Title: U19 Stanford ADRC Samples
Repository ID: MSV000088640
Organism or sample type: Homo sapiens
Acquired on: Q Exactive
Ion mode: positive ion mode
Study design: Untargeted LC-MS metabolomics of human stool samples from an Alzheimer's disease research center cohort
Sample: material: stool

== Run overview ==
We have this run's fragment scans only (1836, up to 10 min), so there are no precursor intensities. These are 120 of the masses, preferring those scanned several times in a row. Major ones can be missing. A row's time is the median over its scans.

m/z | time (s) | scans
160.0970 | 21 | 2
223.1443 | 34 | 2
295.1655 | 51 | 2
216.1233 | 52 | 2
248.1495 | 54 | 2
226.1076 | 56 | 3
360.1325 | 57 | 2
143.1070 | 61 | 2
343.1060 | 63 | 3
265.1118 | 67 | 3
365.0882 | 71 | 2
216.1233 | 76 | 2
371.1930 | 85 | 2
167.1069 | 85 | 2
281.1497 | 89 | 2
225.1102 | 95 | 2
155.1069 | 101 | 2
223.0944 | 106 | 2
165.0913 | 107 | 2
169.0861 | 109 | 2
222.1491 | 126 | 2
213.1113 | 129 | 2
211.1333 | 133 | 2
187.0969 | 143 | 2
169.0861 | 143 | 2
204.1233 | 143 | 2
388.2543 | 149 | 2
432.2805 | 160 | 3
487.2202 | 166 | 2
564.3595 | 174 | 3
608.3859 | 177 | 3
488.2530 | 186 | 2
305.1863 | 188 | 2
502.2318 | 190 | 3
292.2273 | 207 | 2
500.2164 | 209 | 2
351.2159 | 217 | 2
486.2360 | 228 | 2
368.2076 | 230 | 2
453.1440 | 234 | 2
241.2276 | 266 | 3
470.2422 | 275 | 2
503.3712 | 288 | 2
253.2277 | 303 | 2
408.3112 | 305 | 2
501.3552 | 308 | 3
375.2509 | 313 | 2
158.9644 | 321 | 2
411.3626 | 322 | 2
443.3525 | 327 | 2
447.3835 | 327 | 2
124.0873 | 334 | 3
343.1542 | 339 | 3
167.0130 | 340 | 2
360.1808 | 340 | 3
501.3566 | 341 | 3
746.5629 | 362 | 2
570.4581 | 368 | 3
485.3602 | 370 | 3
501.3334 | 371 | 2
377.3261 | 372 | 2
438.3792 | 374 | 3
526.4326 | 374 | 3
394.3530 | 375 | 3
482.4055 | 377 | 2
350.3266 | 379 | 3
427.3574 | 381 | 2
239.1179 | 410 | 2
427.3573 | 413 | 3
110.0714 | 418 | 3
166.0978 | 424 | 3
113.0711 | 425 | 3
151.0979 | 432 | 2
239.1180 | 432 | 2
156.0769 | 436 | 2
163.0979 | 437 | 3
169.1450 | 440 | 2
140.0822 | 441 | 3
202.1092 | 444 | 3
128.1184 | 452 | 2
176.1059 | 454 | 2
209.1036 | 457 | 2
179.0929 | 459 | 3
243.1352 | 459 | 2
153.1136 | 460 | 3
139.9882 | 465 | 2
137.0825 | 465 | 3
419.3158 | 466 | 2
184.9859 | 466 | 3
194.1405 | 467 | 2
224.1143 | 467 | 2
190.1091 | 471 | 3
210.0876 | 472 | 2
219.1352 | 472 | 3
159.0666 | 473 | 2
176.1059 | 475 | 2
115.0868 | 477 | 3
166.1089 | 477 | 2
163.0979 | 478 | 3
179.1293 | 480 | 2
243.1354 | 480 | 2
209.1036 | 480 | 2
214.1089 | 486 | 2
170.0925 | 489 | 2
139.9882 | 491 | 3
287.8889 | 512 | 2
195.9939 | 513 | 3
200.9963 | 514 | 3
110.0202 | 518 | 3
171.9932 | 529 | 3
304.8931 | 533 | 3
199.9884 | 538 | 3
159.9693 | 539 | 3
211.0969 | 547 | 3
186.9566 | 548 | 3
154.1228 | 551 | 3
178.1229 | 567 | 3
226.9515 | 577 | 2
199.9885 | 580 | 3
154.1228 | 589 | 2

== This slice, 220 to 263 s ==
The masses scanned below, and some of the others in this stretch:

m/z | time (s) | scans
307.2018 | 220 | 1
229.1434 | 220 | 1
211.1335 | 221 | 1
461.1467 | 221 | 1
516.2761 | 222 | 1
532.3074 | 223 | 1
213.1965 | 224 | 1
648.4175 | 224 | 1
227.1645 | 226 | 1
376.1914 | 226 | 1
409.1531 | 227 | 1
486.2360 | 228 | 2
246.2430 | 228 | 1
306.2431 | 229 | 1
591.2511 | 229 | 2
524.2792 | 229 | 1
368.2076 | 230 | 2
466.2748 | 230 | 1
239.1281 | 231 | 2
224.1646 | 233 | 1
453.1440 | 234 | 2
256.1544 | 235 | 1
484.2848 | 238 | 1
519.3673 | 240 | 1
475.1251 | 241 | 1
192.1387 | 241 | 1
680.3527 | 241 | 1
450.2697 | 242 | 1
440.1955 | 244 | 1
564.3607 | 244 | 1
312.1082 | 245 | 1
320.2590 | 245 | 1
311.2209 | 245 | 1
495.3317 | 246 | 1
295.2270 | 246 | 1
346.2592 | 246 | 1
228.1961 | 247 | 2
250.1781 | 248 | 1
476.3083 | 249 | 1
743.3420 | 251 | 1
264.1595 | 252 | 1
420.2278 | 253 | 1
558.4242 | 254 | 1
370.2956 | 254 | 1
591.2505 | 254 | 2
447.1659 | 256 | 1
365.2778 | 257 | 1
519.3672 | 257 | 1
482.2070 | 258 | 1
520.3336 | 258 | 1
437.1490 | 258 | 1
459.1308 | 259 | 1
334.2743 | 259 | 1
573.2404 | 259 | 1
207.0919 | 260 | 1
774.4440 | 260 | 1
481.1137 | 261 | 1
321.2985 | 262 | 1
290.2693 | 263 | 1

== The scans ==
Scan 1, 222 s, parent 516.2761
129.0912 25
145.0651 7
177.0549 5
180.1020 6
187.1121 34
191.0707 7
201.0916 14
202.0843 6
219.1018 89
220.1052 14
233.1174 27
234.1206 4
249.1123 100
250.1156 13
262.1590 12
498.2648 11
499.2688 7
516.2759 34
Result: Precursor loses H2O to 498.2648. Fragments with one fitting formula: 129.0912 C7H13O2+. Tentative formulas, best first: C20H42N3O12+ 0.08.

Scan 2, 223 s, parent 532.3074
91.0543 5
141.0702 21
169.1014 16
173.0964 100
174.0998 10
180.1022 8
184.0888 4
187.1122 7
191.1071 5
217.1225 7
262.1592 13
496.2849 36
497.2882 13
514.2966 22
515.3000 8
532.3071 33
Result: Precursor loses H2O to 514.2966. Tentative formulas, best first: C33H42NO5+ 0.78. Under C33H42NO5+: fragment formulas: 514.2966 C33H40NO4+, 496.2849 C33H38NO3+, 262.1592 C19H20N+, 217.1225 C14H17O2+, 191.1071 C12H15O2+, 187.1122 C13H15O+, 180.1022 C10H14NO2+, 173.0964 C12H13O+, 169.1014 C13H13+, 141.0702 C11H9+, 91.0543 C7H7+.

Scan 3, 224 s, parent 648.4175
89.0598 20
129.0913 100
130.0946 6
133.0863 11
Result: Likely formula C29H58O14 ([M+NH4]+, ion C29H62NO14+).
Possible structures for C29H58O14 [M+NH4]+ (probability): 18% CCC(C)C(=O)OCCOCCOCCOCCOCCOCCOCCOCCOCCOCCOCCOCCO; 6% CC(C)CC(=O)OCCOCCOCCOCCOCCOCCOCCOCCOCCOCCOCCOCCO (in silico); 5% CCCCC(=O)OCCOCCOCCOCCOCCOCCOCCOCCOCCOCCOCCOCCO (in silico); 71% none of these
Assigned peaks: m/z 89.0598 C4H9O2+; m/z 129.0913 C7H13O2+; m/z 133.0863 C6H13O3+

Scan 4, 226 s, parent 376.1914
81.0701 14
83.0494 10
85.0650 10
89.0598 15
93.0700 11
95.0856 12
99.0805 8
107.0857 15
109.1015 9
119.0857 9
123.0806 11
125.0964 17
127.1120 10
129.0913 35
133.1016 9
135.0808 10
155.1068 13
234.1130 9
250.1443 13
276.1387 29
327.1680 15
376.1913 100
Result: Tentative formulas, best first: C24H26NO3+ 0.77. Under C24H26NO3+: fragment formulas: 276.1387 C19H18NO+, 250.1443 C14H20NO3+, 234.1130 C13H16NO3+, 155.1068 C9H15O2+, 135.0808 C9H11O+, 133.1016 C10H13+, 129.0913 C7H13O2+, 127.1120 C8H15O+, 125.0964 C8H13O+, 123.0806 C8H11O+, 119.0857 C9H11+, 109.1015 C8H13+, 107.0857 C8H11+, 99.0805 C6H11O+, 95.0856 C7H11+, 93.0700 C7H9+, 85.0650 C5H9O+, 83.0494 C5H7O+, 81.0701 C6H9+.

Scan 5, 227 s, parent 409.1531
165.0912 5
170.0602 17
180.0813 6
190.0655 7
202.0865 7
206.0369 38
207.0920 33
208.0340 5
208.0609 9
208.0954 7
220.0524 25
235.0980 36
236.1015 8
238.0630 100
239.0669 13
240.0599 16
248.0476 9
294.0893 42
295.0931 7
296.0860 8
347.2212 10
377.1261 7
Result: Best structure, with high confidence: amlodipine, CCOC(=O)C1=C(COCCN)NC(C)=C(C(=O)OC)C1c1ccccc1Cl (C20H25ClN2O5, [M+H]+).
Possible structures for C20H25ClN2O5 [M+H]+ (probability): 95% amlodipine, CCOC(=O)C1=C(COCCN)NC(C)=C(C(=O)OC)C1c1ccccc1Cl; 5% none of these
Assigned peaks: m/z 165.0912 C10H13O2+; m/z 170.0602 C11H8NO+; m/z 180.0813 C13H10N+; m/z 190.0655 C14H8N+; m/z 202.0865 C12H12NO2+; m/z 206.0369 C11H9ClNO+; m/z 207.0920 C14H11N2+; m/z 208.0609 C10H10NO4+; m/z 220.0524 C12H11ClNO+ (C8H15NO4 lost); m/z 238.0630 C12H13ClNO2+ (C8H13NO3 lost); m/z 248.0476 C13H11ClNO2+ (C7H15NO3 lost); m/z 294.0893 C15H17ClNO3+ (C5H9NO2 lost); m/z 377.1261 C19H22ClN2O4+ (CH4O lost)

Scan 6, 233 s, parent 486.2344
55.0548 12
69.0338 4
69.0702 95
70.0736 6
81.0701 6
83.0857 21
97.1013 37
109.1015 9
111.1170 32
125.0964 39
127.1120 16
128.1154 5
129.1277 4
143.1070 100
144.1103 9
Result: Tentative formulas, best first: C23H36NO10+ 0.75; C24H40NO5S2+ 0.09. The first would be C23H32O10 as [M+NH4]+. Under C23H36NO10+: assigned ions: 143.1070 C8H15O2+, 129.1277 C8H17O+, 127.1120 C8H15O+, 125.0964 C8H13O+, 111.1170 C8H15+, 109.1015 C8H13+, 97.1013 C7H13+, 83.0857 C6H11+, 81.0701 C6H9+, 69.0702 C5H9+, 69.0338 C4H5O+, 55.0548 C4H7+.

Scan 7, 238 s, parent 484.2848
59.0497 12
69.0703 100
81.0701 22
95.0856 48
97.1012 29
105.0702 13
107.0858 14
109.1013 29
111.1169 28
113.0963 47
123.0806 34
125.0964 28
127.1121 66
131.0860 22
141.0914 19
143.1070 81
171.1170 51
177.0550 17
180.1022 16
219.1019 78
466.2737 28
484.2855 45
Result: Precursor loses H2O to 466.2737. Tentative formulas, best first: C32H38NO3+ 0.90; C24H42N3O5S+ 0.10. The first would be C32H37NO3 as [M+H]+. Under C32H38NO3+: assigned ions: 466.2737 C32H36NO2+, 219.1019 C13H15O3+, 180.1022 C10H14NO2+, 177.0550 C10H9O3+, 171.1170 C13H15+, 143.1070 C8H15O2+, 141.0914 C8H13O2+, 131.0860 C10H11+, 127.1121 C8H15O+, 125.0964 C8H13O+, 123.0806 C8H11O+, 113.0963 C7H13O+, 111.1169 C8H15+, 109.1013 C8H13+, 107.0858 C8H11+, 105.0702 C8H9+, 97.1012 C7H13+, 95.0856 C7H11+, 81.0701 C6H9+, 69.0703 C5H9+, 59.0497 C3H7O+.

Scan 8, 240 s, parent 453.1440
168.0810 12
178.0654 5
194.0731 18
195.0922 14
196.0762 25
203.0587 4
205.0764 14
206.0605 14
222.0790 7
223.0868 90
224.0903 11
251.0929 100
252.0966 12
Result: Likely formula C22H21ClN6O3 ([M+H]+, ion C22H22ClN6O3+). Likely class: Benzene and substituted derivatives.
Possible structures for C22H21ClN6O3 [M+H]+ (probability): 9% CCCCc1nc(Cl)c(C(=O)O)n1Cc1ccc(-c2ccccc2-c2nn[nH]n2)c(O)c1 (in silico); 8% CCCCc1nc(Cl)c(C(=O)O)n1Cc1ccc(-c2ccc(O)cc2-c2nn[nH]n2)cc1; 4% CCCCc1nc(Cl)c(C(=O)O)n1Cc1ccc(-c2cc(O)ccc2-c2nn[nH]n2)cc1 (in silico); 79% none of these
Assigned peaks: m/z 168.0810 C12H10N+; m/z 178.0654 C13H8N+; m/z 194.0731 C11H13ClN+; m/z 195.0922 C13H11N2+; m/z 196.0762 C13H10NO+; m/z 203.0587 C8H12ClN2O2+; m/z 205.0764 C14H9N2+; m/z 206.0605 C14H8NO+; m/z 222.0790 C11H13ClN3+; m/z 223.0868 C14H11N2O+; m/z 251.0929 C14H11N4O+

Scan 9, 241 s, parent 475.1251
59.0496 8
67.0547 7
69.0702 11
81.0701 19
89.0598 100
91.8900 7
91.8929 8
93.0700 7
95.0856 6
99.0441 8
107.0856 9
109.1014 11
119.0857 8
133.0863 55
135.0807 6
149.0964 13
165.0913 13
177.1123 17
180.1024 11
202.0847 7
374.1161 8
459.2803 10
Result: Tentatively CCCCc1nc(Cl)c(C(=O)O)n1Cc1ccc(-c2ccc(O)cc2-c2nn[nH]n2)cc1 or a related isomer (C22H21ClN6O3, [M+Na]+). This ion alone may not settle the call.
Assigned peaks: m/z 59.0496 C3H7O+; m/z 67.0547 C5H7+; m/z 69.0702 C5H9+; m/z 81.0701 C6H9+; m/z 93.0700 C7H9+; m/z 95.0856 C7H11+; m/z 99.0441 C5H7O2+; m/z 107.0856 C8H11+; m/z 109.1014 C8H13+; m/z 119.0857 C9H11+; m/z 135.0807 C9H11O+; m/z 149.0964 C10H13O+; m/z 202.0847 C10H13NNaO2+

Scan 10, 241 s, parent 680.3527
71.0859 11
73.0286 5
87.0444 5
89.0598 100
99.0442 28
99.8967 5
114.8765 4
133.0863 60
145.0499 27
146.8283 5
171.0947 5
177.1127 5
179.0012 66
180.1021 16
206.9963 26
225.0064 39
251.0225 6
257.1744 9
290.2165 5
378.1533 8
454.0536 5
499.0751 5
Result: Fragments with one fitting formula: 145.0499 C6H9O4+, 133.0863 C6H13O3+, 99.0442 C5H7O2+, 89.0598 C4H9O2+, 73.0286 C3H5O2+, 71.0859 C5H11+.

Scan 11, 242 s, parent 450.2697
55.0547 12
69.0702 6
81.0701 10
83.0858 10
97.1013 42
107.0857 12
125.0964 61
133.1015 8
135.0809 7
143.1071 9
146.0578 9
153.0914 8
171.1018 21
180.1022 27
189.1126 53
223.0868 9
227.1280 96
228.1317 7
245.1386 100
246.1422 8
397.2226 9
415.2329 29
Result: Composition C21H40NO9+; not identified further. Likely class: Glycerolipids.
Assigned peaks: m/z 55.0547 C4H7+; m/z 69.0702 C5H9+; m/z 81.0701 C6H9+; m/z 83.0858 C6H11+; m/z 97.1013 C7H13+; m/z 107.0857 C8H11+; m/z 125.0964 C8H13O+; m/z 133.1015 C10H13+; m/z 135.0809 C9H11O+; m/z 143.1071 C8H15O2+; m/z 153.0914 C9H13O2+; m/z 171.1018 C9H15O3+; m/z 180.1022 C10H14NO2+; m/z 189.1126 C9H17O4+; m/z 227.1280 C12H19O4+; m/z 245.1386 C12H21O5+; m/z 397.2226 C21H33O7+ (2 H2O + NH3 lost); m/z 415.2329 C21H35O8+ (H2O + NH3 lost)

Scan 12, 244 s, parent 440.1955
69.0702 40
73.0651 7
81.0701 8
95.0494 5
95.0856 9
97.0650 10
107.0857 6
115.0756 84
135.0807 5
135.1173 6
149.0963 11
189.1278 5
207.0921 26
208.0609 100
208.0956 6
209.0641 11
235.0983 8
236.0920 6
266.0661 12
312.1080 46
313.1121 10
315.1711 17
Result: Fragments with one fitting formula: 149.0963 C10H13O+, 135.1173 C10H15+, 135.0807 C9H11O+, 115.0756 C6H11O2+, 107.0857 C8H11+, 97.0650 C6H9O+, 95.0856 C7H11+, 95.0494 C6H7O+, 81.0701 C6H9+, 73.0651 C4H9O+, 69.0702 C5H9+.

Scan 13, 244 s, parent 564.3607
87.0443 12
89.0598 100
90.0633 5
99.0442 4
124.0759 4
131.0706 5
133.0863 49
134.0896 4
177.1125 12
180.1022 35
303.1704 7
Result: Composition C24H54NO13+; not identified further. Likely class: Organooxygen compounds.
Assigned peaks: m/z 87.0443 C4H7O2+; m/z 89.0598 C4H9O2+; m/z 99.0442 C5H7O2+; m/z 131.0706 C6H11O3+; m/z 133.0863 C6H13O3+; m/z 177.1125 C8H17O4+; m/z 180.1022 C10H14NO2+

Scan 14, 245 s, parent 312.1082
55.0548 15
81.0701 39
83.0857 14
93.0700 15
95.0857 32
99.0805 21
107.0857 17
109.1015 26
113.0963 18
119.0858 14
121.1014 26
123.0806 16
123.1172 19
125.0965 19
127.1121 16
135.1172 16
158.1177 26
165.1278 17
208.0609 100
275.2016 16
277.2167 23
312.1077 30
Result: Likely formula C14H17NO7 ([M+H]+, ion C14H18NO7+).
Assigned peaks: m/z 55.0548 C4H7+; m/z 81.0701 C6H9+; m/z 83.0857 C6H11+; m/z 93.0700 C7H9+; m/z 95.0857 C7H11+; m/z 99.0805 C6H11O+; m/z 107.0857 C8H11+; m/z 109.1015 C8H13+; m/z 113.0963 C7H13O+ (C7H5NO6 lost); m/z 119.0858 C9H11+ (C5H7NO7 lost); m/z 121.1014 C9H13+ (C5H5NO7 lost); m/z 123.0806 C8H11O+ (C6H7NO6 lost); m/z 123.1172 C9H15+ (C5H3NO7 lost); m/z 125.0965 C8H13O+ (C6H5NO6 lost); m/z 127.1121 C8H15O+ (C6H3NO6 lost); m/z 135.1172 C10H15+ (C4H3NO7 lost); m/z 165.1278 C11H17O+ (C3HNO6 lost); m/z 208.0609 C10H10NO4+ (C4H8O3 lost); m/z 312.1077 C14H18NO7+ precursor

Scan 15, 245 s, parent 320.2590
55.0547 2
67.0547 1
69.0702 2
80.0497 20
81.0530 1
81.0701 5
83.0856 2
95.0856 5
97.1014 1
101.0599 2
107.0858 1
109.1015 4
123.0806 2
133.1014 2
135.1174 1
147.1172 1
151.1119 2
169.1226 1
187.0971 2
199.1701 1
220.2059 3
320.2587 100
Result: Composition C20H34NO2+; not identified further.
Assigned peaks: m/z 55.0547 C4H7+; m/z 67.0547 C5H7+; m/z 69.0702 C5H9+; m/z 80.0497 C5H6N+; m/z 81.0701 C6H9+; m/z 83.0856 C6H11+; m/z 95.0856 C7H11+; m/z 97.1014 C7H13+; m/z 101.0599 C5H9O2+; m/z 107.0858 C8H11+; m/z 109.1015 C8H13+; m/z 123.0806 C8H11O+ (C12H23NO lost); m/z 133.1014 C10H13+ (C10H21NO2 lost); m/z 135.1174 C10H15+ (C10H19NO2 lost); m/z 147.1172 C11H15+ (C9H19NO2 lost); m/z 151.1119 C10H15O+ (C10H19NO lost); m/z 169.1226 C10H17O2+ (C10H17N lost); m/z 199.1701 C12H23O2+ (C8H11N lost); m/z 220.2059 C15H26N+ (C5H8O2 lost); m/z 320.2587 C20H34NO2+ precursor

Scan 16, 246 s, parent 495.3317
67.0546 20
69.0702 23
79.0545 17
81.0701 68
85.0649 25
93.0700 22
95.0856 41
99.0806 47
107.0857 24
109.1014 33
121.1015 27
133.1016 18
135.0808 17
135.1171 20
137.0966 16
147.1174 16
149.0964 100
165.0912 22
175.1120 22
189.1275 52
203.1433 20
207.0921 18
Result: Composition C28H47O7+; not identified further.
Assigned peaks: m/z 67.0546 C5H7+; m/z 69.0702 C5H9+; m/z 79.0545 C6H7+; m/z 81.0701 C6H9+; m/z 85.0649 C5H9O+; m/z 93.0700 C7H9+; m/z 95.0856 C7H11+; m/z 99.0806 C6H11O+; m/z 107.0857 C8H11+; m/z 109.1014 C8H13+; m/z 121.1015 C9H13+; m/z 133.1016 C10H13+; m/z 135.0808 C9H11O+; m/z 135.1171 C10H15+; m/z 137.0966 C9H13O+; m/z 147.1174 C11H15+; m/z 149.0964 C10H13O+; m/z 165.0912 C10H13O2+; m/z 175.1120 C12H15O+; m/z 189.1275 C13H17O+; m/z 203.1433 C14H19O+

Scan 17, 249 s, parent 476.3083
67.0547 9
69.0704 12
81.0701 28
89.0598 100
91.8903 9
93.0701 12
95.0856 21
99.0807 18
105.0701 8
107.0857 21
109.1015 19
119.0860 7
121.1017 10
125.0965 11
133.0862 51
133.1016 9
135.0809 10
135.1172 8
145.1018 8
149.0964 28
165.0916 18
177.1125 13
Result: Fragments with one fitting formula: 165.0916 C10H13O2+, 149.0964 C10H13O+, 145.1018 C11H13+, 135.1172 C10H15+, 135.0809 C9H11O+, 133.1016 C10H13+, 133.0862 C6H13O3+, 125.0965 C8H13O+, 121.1017 C9H13+, 119.0860 C9H11+, 109.1015 C8H13+, 107.0857 C8H11+, 105.0701 C8H9+, 99.0807 C6H11O+, 95.0856 C7H11+, 93.0701 C7H9+, 89.0598 C4H9O2+, 81.0701 C6H9+, 69.0704 C5H9+, 67.0547 C5H7+.

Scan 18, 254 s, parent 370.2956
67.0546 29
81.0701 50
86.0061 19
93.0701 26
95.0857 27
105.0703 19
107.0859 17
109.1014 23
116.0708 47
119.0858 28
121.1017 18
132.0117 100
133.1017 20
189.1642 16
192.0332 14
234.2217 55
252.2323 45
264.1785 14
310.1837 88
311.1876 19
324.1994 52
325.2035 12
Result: Composition C21H40NO4+; not identified further. A better scan would help confirm this.
Assigned peaks: m/z 67.0546 C5H7+; m/z 81.0701 C6H9+; m/z 93.0701 C7H9+; m/z 95.0857 C7H11+; m/z 105.0703 C8H9+; m/z 107.0859 C8H11+; m/z 109.1014 C8H13+; m/z 116.0708 C5H10NO2+; m/z 119.0858 C9H11+; m/z 121.1017 C9H13+; m/z 133.1017 C10H13+; m/z 189.1642 C14H21+; m/z 234.2217 C16H28N+ (C5H12O4 lost); m/z 252.2323 C16H30NO+ (C5H10O3 lost)

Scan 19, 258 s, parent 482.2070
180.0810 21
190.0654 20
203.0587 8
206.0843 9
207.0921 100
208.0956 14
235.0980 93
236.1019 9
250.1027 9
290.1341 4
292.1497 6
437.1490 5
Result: Best ion formula, uncertain: C24H29ClN7O2+.
Assigned peaks: m/z 180.0810 C13H10N+; m/z 190.0654 C14H8N+; m/z 203.0587 C8H12ClN2O2+; m/z 207.0921 C14H11N2+; m/z 235.0980 C14H11N4+; m/z 437.1490 C22H22ClN6O2+ (C2H7N lost)

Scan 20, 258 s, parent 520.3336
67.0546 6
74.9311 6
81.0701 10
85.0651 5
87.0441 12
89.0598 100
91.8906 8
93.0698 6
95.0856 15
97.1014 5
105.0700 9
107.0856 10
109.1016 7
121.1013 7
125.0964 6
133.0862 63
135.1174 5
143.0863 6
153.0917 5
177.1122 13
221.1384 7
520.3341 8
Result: [M+NH4]+ of C22H46O12, probably undecaethylene glycol, OCCOCCOCCOCCOCCOCCOCCOCCOCCOCCOCCO.
Possible structures for C22H46O12 [M+NH4]+ (probability): 83% undecaethylene glycol, OCCOCCOCCOCCOCCOCCOCCOCCOCCOCCOCCO; 17% none of these
Assigned peaks: m/z 67.0546 C5H7+; m/z 81.0701 C6H9+; m/z 85.0651 C5H9O+; m/z 87.0441 C4H7O2+; m/z 89.0598 C4H9O2+; m/z 93.0698 C7H9+; m/z 95.0856 C7H11+; m/z 97.1014 C7H13+; m/z 105.0700 C8H9+; m/z 107.0856 C8H11+; m/z 109.1016 C8H13+; m/z 121.1013 C9H13+; m/z 125.0964 C8H13O+; m/z 133.0862 C6H13O3+; m/z 135.1174 C10H15+; m/z 143.0863 C11H11+; m/z 153.0917 C9H13O2+; m/z 177.1122 C8H17O4+; m/z 221.1384 C10H21O5+; m/z 520.3341 C22H50NO12+ precursor

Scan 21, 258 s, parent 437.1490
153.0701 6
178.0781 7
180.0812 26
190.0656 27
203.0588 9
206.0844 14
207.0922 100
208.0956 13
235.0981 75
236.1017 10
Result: [M+H]+ of Losartan carboxylic acid (C22H21ClN6O2); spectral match. CCCCc1nc(Cl)c(C(=O)O)n1Cc1ccc(-c2ccccc2-c2nn[nH]n2)cc1. Compound class: Benzene and substituted derivatives.
Assigned peaks: m/z 153.0701 C12H9+; m/z 180.0812 C13H10N+; m/z 190.0656 C14H8N+; m/z 203.0588 C8H12ClN2O2+; m/z 206.0844 C14H10N2+•; m/z 207.0922 C14H11N2+; m/z 235.0981 C14H11N4+

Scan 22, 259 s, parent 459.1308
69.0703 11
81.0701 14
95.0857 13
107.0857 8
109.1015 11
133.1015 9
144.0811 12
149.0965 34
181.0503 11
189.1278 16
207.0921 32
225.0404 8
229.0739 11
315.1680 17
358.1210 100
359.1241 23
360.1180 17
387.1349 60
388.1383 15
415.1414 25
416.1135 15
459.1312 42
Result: Appears at about the same time as scan 21, and the two masses fit one molecule, C22H21ClN6O2, as [M+H]+ there and [M+Na]+ here. Best structure, with high confidence: Losartan carboxylic acid, CCCCc1nc(Cl)c(C(=O)O)n1Cc1ccc(-c2ccccc2-c2nn[nH]n2)cc1 (C22H21ClN6O2, [M+Na]+).
Possible structures for C22H21ClN6O2 [M+Na]+ (probability): 96% Losartan carboxylic acid, CCCCc1nc(Cl)c(C(=O)O)n1Cc1ccc(-c2ccccc2-c2nn[nH]n2)cc1; 4% none of these
Assigned peaks: m/z 69.0703 C5H9+; m/z 81.0701 C6H9+; m/z 95.0857 C7H11+; m/z 107.0857 C8H11+; m/z 109.1015 C8H13+; m/z 133.1015 C10H13+; m/z 144.0811 C10H10N+; m/z 149.0965 C10H13O+; m/z 189.1278 C13H17O+; m/z 415.1414 C21H21ClN6Na+ (CO2 lost); m/z 459.1312 C22H21ClN6NaO2+ precursor

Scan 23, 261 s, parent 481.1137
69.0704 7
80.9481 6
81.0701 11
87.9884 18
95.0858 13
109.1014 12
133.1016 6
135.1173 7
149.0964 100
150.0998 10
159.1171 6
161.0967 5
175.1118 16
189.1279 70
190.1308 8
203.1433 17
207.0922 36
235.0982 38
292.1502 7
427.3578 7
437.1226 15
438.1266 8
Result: Appears at about the same time as scan 21, and the two masses fit one molecule, C22H21ClN6O2, as [M+H]+ there and [M+2Na-H]+ here. From this scan alone: Fragments with one fitting formula: 159.1171 C12H15+, 149.0964 C10H13O+, 135.1173 C10H15+, 133.1016 C10H13+, 109.1014 C8H13+, 95.0858 C7H11+, 81.0701 C6H9+, 69.0704 C5H9+.

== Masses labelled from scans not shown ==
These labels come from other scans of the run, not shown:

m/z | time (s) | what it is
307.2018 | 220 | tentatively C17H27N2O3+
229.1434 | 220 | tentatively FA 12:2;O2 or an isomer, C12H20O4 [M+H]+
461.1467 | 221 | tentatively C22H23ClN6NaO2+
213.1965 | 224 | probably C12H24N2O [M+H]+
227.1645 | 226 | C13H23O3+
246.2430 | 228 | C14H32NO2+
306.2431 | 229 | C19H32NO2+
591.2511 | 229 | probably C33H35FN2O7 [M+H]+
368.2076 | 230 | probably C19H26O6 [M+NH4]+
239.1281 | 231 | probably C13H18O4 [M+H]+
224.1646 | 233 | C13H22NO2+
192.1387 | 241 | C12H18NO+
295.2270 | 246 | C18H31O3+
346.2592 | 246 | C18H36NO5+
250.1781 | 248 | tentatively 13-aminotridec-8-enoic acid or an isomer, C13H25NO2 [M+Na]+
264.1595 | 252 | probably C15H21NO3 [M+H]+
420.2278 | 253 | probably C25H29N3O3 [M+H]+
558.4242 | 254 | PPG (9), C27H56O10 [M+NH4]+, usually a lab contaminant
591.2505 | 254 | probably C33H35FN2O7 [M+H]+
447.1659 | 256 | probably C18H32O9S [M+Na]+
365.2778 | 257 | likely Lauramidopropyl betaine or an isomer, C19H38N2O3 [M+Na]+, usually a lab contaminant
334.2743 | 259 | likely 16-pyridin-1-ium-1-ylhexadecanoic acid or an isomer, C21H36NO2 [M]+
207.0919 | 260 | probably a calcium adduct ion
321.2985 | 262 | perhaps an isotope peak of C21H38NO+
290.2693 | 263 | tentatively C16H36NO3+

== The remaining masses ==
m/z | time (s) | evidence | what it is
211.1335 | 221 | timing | probably [M+H-H2O]+ of the molecule that gives 229.1434 (tentatively FA 12:2;O2 or an isomer)
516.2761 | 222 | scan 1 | unlabelled
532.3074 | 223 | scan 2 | unlabelled
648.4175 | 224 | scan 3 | probably C29H58O14 [M+NH4]+
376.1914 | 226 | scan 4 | unlabelled
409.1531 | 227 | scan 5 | amlodipine, C20H25ClN2O5 [M+H]+
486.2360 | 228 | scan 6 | unlabelled
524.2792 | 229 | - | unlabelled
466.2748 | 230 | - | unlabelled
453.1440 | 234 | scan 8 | probably C22H21ClN6O3 [M+H]+
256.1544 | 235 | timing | probably [M+NH4]+ of the molecule that gives 239.1281 (C13H18O4)
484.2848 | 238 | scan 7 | unlabelled
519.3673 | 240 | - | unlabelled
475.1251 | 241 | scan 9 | tentatively CCCCc1nc(Cl)c(C(=O)O)n1Cc1ccc(-c2ccc(O)cc2-c2nn[nH]n2)cc1 or an isomer, C22H21ClN6O3 [M+Na]+
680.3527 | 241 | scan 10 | unlabelled
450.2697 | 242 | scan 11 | C21H40NO9+
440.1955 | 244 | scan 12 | unlabelled
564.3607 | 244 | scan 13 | C24H54NO13+
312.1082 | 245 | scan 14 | probably C14H17NO7 [M+H]+
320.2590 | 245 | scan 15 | C20H34NO2+
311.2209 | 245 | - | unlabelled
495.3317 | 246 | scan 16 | C28H47O7+
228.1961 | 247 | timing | probably [M+H]+ of the molecule that gives 250.1781 (tentatively 13-aminotridec-8-enoic acid or an isomer)
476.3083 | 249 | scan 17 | unlabelled
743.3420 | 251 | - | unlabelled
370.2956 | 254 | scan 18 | probably C21H40NO4+
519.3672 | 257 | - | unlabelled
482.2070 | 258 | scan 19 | tentatively C24H29ClN7O2+
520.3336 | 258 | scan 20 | likely undecaethylene glycol, C22H46O12 [M+NH4]+, usually a lab contaminant
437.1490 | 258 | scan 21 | putatively Losartan carboxylic acid, C22H21ClN6O2 [M+H]+
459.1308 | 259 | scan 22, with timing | probably [M+Na]+ of the molecule that gives 437.1490 (putatively Losartan carboxylic acid)
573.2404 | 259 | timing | probably [M+H-H2O]+ of the molecule that gives 591.2505 (C33H35FN2O7)
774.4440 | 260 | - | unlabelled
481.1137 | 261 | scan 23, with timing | probably [M+2Na-H]+ of the molecule that gives 437.1490 (putatively Losartan carboxylic acid)

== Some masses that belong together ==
- At 220 s, 2 masses probably come from one molecule, tentatively FA 12:2;O2 or an isomer (C12H20O4): 229.1434 [M+H]+ and 211.1335 [M+H-H2O]+.
- At 231 s, 2 masses probably come from one molecule, C13H18O4: 239.1281 [M+H]+ and 256.1544 [M+NH4]+.
- At 248 s, 2 masses probably come from one molecule, tentatively 13-aminotridec-8-enoic acid or an isomer (C13H25NO2): 250.1781 [M+Na]+ and 228.1961 [M+H]+.
- At 254 s, 2 masses probably come from one molecule, C33H35FN2O7: 591.2505 [M+H]+ and 573.2404 [M+H-H2O]+.
- At 258 s, 3 masses probably come from one molecule, putatively Losartan carboxylic acid (C22H21ClN6O2): 437.1490 [M+H]+, 459.1308 [M+Na]+ and 481.1137 [M+2Na-H]+.